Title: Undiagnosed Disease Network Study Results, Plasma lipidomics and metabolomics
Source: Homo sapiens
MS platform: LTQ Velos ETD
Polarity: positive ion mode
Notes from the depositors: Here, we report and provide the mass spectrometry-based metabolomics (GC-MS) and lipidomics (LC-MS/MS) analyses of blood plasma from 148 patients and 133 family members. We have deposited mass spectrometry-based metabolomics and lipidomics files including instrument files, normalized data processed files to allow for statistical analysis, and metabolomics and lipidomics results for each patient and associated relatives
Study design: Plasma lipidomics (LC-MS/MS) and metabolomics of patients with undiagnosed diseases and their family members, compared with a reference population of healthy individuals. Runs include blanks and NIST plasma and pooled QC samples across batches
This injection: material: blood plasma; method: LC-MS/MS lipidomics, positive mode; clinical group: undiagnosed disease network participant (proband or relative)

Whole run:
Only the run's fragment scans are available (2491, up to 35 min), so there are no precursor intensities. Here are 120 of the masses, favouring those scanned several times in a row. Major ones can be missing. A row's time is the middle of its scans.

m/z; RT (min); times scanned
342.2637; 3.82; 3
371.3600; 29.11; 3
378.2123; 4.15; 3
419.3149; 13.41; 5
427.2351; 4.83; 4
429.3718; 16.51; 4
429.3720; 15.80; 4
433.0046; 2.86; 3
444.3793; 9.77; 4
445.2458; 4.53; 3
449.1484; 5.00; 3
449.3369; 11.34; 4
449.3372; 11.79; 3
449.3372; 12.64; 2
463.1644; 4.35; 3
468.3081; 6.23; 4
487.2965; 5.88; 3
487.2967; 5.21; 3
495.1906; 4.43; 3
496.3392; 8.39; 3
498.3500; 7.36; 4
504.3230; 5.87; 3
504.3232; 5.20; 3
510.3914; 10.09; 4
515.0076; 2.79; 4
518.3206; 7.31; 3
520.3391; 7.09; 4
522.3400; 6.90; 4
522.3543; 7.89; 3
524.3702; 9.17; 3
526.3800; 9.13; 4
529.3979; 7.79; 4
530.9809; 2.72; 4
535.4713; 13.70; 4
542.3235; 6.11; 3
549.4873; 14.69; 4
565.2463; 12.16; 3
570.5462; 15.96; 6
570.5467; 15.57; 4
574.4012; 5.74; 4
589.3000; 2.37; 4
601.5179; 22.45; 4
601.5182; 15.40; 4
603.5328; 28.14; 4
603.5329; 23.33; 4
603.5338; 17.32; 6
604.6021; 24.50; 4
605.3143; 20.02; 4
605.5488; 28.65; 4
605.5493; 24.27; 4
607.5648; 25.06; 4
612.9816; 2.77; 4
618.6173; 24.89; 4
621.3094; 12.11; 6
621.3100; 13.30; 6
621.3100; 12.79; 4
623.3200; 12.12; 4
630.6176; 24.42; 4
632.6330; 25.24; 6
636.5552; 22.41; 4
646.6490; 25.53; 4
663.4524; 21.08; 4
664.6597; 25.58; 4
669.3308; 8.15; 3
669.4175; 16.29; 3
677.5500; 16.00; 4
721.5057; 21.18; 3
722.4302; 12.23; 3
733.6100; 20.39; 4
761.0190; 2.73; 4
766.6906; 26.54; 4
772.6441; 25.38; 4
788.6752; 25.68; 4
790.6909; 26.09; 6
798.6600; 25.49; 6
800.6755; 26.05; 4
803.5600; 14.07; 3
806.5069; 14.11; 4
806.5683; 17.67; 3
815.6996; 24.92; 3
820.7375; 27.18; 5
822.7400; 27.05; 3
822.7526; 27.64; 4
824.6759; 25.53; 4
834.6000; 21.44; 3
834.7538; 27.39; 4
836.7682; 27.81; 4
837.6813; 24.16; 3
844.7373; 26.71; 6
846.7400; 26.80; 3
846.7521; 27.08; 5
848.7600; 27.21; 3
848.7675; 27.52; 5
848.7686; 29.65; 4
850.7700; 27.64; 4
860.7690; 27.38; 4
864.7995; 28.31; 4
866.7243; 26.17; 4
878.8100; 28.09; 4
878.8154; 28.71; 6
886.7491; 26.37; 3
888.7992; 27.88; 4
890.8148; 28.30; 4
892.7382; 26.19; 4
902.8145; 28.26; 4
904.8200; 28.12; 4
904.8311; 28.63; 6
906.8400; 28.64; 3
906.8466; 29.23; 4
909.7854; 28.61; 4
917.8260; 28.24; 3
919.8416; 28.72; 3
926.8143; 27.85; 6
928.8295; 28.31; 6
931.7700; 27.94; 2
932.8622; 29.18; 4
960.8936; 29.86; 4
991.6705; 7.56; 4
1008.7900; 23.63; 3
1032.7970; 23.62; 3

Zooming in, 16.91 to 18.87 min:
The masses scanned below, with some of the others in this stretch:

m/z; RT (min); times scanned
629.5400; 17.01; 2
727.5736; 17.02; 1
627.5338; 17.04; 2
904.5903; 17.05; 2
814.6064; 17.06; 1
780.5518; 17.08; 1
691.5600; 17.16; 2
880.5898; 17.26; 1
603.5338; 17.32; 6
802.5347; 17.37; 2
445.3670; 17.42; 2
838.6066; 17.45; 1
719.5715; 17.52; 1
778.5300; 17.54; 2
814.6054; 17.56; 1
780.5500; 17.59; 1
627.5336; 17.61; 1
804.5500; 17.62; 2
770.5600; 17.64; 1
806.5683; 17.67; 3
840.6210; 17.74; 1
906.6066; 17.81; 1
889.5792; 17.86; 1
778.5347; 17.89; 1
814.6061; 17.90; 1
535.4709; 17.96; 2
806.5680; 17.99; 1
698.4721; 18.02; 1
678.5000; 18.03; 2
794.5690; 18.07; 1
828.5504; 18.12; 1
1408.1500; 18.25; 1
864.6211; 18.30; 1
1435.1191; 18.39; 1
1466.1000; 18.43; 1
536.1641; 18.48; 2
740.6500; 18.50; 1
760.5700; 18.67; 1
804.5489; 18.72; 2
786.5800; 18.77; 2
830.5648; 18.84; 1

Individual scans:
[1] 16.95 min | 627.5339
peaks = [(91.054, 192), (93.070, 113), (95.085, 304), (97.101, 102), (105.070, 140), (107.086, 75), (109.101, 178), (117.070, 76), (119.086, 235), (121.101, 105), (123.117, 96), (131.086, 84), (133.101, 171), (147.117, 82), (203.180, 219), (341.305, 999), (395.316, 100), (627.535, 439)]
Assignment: Fragment formulas: 341.305 C21H41O3+, 119.086 C9H11+, 95.085 C7H11+. Ion formula C41H71O4+; adduct and structure open. (p = 0.96) Class: Glycerolipids.

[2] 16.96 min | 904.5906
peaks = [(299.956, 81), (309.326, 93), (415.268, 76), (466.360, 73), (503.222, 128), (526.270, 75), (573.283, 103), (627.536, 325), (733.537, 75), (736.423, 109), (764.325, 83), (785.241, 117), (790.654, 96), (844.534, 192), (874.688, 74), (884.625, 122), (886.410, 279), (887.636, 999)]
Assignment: Fragments: 844.534 C44H79NO12P+, 733.537 C40H78O9P+, 627.536 C41H71O4+, 573.283 C28H46O10P+, 415.268 C22H39O7+. Fragments are those of a phosphatidylinositol. Mass fits PI 38:4, C47H83O13P, as [M+NH4]+. Only the total of carbons and double bonds is known.

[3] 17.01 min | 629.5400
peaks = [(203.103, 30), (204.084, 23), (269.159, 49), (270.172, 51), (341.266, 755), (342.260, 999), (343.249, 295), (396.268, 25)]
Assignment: Best ion formula, uncertain: C41H71O4+. The selected precursor is its M+2 isotope peak.

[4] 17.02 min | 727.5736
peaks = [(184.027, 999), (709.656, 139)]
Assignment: Ion formula C41H80N2O6P+; adduct and structure open. A better scan would help confirm this.

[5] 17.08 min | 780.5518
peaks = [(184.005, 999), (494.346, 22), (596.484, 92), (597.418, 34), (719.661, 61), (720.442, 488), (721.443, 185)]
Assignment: Best ion formula, uncertain: C44H79NO8P+. A better scan would help confirm this.

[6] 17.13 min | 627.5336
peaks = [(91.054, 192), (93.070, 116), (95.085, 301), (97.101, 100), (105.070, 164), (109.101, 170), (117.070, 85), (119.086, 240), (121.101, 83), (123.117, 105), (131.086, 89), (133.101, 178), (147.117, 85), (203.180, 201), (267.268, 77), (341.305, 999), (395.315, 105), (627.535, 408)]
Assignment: Assigned product ions: 341.305 C21H41O3+, 203.180 C15H23+, 133.101 C10H13+, 119.086 C9H11+, 95.085 C7H11+, 91.054 C7H7+. Best ion formula, uncertain: C41H71O4+.

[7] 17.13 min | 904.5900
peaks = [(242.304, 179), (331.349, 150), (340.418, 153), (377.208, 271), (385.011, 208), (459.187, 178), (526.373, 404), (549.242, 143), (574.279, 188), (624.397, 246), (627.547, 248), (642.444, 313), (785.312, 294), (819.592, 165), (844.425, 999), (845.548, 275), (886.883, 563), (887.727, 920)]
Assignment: Fragments: 574.279 C27H45NO10P+, 526.373 C29H52NO7+, 377.208 C18H34O6P+. Best ion formula, uncertain: C47H87NO13P+.

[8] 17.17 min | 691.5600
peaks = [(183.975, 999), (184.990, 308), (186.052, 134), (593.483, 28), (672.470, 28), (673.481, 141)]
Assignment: Likely inorganic or metal-containing ion. A better scan would help confirm this. (p = 0.51)

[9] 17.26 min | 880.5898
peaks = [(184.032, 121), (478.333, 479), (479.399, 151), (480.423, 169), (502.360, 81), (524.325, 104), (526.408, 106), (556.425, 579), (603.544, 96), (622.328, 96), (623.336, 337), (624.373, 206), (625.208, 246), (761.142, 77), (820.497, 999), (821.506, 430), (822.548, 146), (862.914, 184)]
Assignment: Assigned ions: 822.548 C42H81NO12P+, 624.373 C26H59NO13P+, 526.408 C30H56NO6+, 478.333 C31H44NO3+. Best ion formula, uncertain: C45H87NO13P+.

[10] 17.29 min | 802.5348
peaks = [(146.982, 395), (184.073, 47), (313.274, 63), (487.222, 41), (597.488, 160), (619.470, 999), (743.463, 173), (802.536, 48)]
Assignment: Assigned ions: 743.463 C41H69NaO8P+, 597.488 C39H65O4+, 487.222 C25H37NaO6P+, 313.274 C19H37O3+, 146.982 C2H5NaO4P+. C44H78NNaO8P+; most likely C44H78NO8P as [M+Na]+. No structure assigned. (p = 0.99) Class: Glycerophospholipids.

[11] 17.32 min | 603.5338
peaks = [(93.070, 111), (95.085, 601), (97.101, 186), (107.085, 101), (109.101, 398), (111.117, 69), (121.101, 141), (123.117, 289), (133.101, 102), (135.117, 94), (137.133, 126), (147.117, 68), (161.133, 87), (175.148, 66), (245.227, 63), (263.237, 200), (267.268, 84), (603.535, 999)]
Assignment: Fragment formulas: 109.101 C8H13+, 95.085 C7H11+. C39H71O4+; most likely C39H72O5 as [M+H-H2O]+. No structure assigned. (p = 0.92) Class: Glycerolipids.

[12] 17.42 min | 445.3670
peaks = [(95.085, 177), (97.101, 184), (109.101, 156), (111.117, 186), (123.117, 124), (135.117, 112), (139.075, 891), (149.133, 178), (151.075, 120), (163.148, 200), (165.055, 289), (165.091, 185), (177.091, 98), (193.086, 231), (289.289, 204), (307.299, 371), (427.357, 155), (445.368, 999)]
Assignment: Ion formula C29H49O3+; adduct and structure open. (p = 0.91)

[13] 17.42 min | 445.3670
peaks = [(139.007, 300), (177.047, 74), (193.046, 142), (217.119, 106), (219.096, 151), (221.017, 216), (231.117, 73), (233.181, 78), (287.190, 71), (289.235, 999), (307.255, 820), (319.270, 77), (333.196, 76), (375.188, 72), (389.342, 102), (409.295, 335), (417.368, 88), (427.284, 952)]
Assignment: Best ion formula, uncertain: C29H49O3+. A better scan would help confirm this. Much of the strong signal is not assigned to this ion.

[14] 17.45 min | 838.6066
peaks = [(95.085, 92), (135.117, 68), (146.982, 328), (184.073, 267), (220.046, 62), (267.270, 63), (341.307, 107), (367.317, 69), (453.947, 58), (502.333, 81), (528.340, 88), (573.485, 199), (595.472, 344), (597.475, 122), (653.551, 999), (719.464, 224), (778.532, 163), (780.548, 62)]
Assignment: Small ions: 135.117 C10H15+, 95.085 C7H11+.

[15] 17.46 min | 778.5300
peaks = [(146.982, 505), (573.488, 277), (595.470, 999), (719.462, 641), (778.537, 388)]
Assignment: Best ion formula, uncertain: C42H78NNaO8P+. (p = 0.51) Class: Glycerophospholipids.

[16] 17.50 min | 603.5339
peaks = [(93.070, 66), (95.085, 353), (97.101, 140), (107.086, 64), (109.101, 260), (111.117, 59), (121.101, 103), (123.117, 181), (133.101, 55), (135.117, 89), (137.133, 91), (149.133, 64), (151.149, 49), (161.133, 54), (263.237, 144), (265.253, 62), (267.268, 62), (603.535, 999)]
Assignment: Peaks explained: 263.237 C18H31O+, 123.117 C9H15+, 109.101 C8H13+, 95.085 C7H11+. C39H71O4+; most likely C39H72O5 as [M+H-H2O]+. No structure assigned. (p = 0.92)

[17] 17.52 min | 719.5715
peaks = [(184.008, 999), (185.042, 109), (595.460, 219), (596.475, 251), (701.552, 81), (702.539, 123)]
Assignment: Best ion formula, uncertain: C39H80N2O7P+. A better scan would help confirm this.

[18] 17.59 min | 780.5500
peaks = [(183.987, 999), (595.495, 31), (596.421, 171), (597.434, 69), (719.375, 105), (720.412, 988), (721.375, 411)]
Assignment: Best ion formula, uncertain: C44H79NO8P+. Much of the strong signal is not assigned to this ion.

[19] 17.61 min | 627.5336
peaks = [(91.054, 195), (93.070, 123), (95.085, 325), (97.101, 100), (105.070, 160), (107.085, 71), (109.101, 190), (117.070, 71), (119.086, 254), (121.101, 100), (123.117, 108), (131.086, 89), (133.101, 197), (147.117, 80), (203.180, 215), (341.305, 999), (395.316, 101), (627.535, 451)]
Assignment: Fragments: 341.305 C21H41O3+, 119.086 C9H11+, 95.085 C7H11+. Best ion formula, uncertain: C41H71O4+.

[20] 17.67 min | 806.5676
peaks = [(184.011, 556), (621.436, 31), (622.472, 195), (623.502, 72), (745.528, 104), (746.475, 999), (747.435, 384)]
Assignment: Best ion formula, uncertain: C46H81NO8P+. A better scan would help confirm this. Much of the strong signal is not assigned to this ion.

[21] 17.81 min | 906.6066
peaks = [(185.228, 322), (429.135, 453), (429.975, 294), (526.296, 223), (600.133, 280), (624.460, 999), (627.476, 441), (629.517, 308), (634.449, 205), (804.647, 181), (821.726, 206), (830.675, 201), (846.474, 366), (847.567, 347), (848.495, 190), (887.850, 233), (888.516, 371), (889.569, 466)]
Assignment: Best ion formula, uncertain: C47H89NO13P+. This ion alone may not settle the call.

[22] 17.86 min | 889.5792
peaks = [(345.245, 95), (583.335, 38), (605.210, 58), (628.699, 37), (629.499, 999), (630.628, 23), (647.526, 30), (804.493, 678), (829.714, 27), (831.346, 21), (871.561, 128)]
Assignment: Likely the lipid PI 38:3 (C47H85O13P, [M+H]+). A better scan would help confirm this. (p = 0.71)

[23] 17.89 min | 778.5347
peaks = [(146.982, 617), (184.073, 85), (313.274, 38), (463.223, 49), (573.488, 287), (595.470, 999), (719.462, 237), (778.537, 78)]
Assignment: Neutral losses: C3H9N to 719.462. Assigned ions: 719.462 C39H69NaO8P+, 573.488 C37H65O4+, 463.223 C23H37NaO6P+, 146.982 C2H5NaO4P+. Best ion formula, uncertain: C42H78NNaO8P+. (p = 0.51) Class: Glycerophospholipids.

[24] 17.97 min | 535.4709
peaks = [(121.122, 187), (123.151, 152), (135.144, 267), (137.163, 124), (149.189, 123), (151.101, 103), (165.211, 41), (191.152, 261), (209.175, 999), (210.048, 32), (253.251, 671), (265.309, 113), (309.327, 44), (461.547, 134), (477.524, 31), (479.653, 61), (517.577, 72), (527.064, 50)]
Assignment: Best ion formula, uncertain: C34H63O4+. A better scan would help confirm this. Much of the strong signal is not assigned to this ion.

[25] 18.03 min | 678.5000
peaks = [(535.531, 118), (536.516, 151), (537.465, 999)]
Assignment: Best ion formula, uncertain: C44H69ClNO2+. A better scan would help confirm this. (p = 0.70)

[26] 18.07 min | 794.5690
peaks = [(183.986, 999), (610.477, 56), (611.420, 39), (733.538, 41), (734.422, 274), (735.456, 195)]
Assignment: Best ion formula, uncertain: C45H81NO8P+. A better scan would help confirm this.

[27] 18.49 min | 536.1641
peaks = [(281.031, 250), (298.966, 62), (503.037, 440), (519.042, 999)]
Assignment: Likely siloxane background ion. A better scan would help confirm this. (p = 0.93)

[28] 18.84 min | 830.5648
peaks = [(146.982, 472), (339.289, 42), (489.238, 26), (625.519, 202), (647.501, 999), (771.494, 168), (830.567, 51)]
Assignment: Neutral losses: C3H9N to 771.494. Fragment formulas: 771.494 C43H73NaO8P+, 625.519 C41H69O4+, 146.982 C2H5NaO4P+. C46H82NNaO8P+; most likely C46H82NO8P as [M+Na]+. No structure assigned. (p = 0.78) Class: Glycerophospholipids.

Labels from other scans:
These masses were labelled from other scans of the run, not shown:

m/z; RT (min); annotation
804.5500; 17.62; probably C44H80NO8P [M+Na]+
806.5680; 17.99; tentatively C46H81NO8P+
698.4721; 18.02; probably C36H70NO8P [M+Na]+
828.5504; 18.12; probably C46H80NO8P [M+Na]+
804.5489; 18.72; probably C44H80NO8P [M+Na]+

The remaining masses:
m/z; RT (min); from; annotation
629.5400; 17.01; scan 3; perhaps an isotope peak of C41H71O4+
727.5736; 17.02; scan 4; probably C41H80N2O6P+
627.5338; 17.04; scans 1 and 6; C41H71O4+
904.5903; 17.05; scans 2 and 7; PI 38:4, C47H83O13P [M+NH4]+
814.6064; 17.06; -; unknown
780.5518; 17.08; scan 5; tentatively C44H79NO8P+
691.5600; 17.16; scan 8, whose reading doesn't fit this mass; unknown
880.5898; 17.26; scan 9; tentatively C45H87NO13P+
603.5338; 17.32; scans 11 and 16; probably C39H72O5 [M+H-H2O]+
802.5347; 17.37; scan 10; probably C44H78NO8P [M+Na]+
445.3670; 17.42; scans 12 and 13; C29H49O3+
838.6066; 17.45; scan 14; unknown
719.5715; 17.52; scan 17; tentatively C39H80N2O7P+
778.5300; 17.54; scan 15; tentatively C42H78NNaO8P+
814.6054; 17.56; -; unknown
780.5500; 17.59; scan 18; tentatively C44H79NO8P+ (the spectrum may be mixed)
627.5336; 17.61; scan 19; tentatively C41H71O4+
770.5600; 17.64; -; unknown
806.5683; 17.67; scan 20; tentatively C46H81NO8P+ (the spectrum may be mixed)
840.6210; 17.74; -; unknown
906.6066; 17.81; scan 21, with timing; probably [M+NH4]+ of the molecule that gives 889.5792 (likely PI 38:3)
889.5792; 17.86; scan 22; likely PI 38:3, C47H85O13P [M+H]+
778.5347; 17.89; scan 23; tentatively C42H78NNaO8P+
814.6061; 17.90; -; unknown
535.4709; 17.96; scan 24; tentatively C34H63O4+ (the spectrum may be mixed)
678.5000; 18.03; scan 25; tentatively C44H69ClNO2+
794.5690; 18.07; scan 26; tentatively C45H81NO8P+
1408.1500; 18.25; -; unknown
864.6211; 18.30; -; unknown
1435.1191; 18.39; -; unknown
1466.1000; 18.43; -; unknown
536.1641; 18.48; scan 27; probably a siloxane background ion
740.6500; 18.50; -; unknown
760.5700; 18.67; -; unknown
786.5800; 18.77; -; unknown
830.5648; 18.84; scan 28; probably C46H82NO8P [M+Na]+

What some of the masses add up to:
- At 17.86 min, 2 masses probably come from one molecule, likely PI 38:3 (C47H85O13P): 889.5792 [M+H]+ and 906.6066 [M+NH4]+.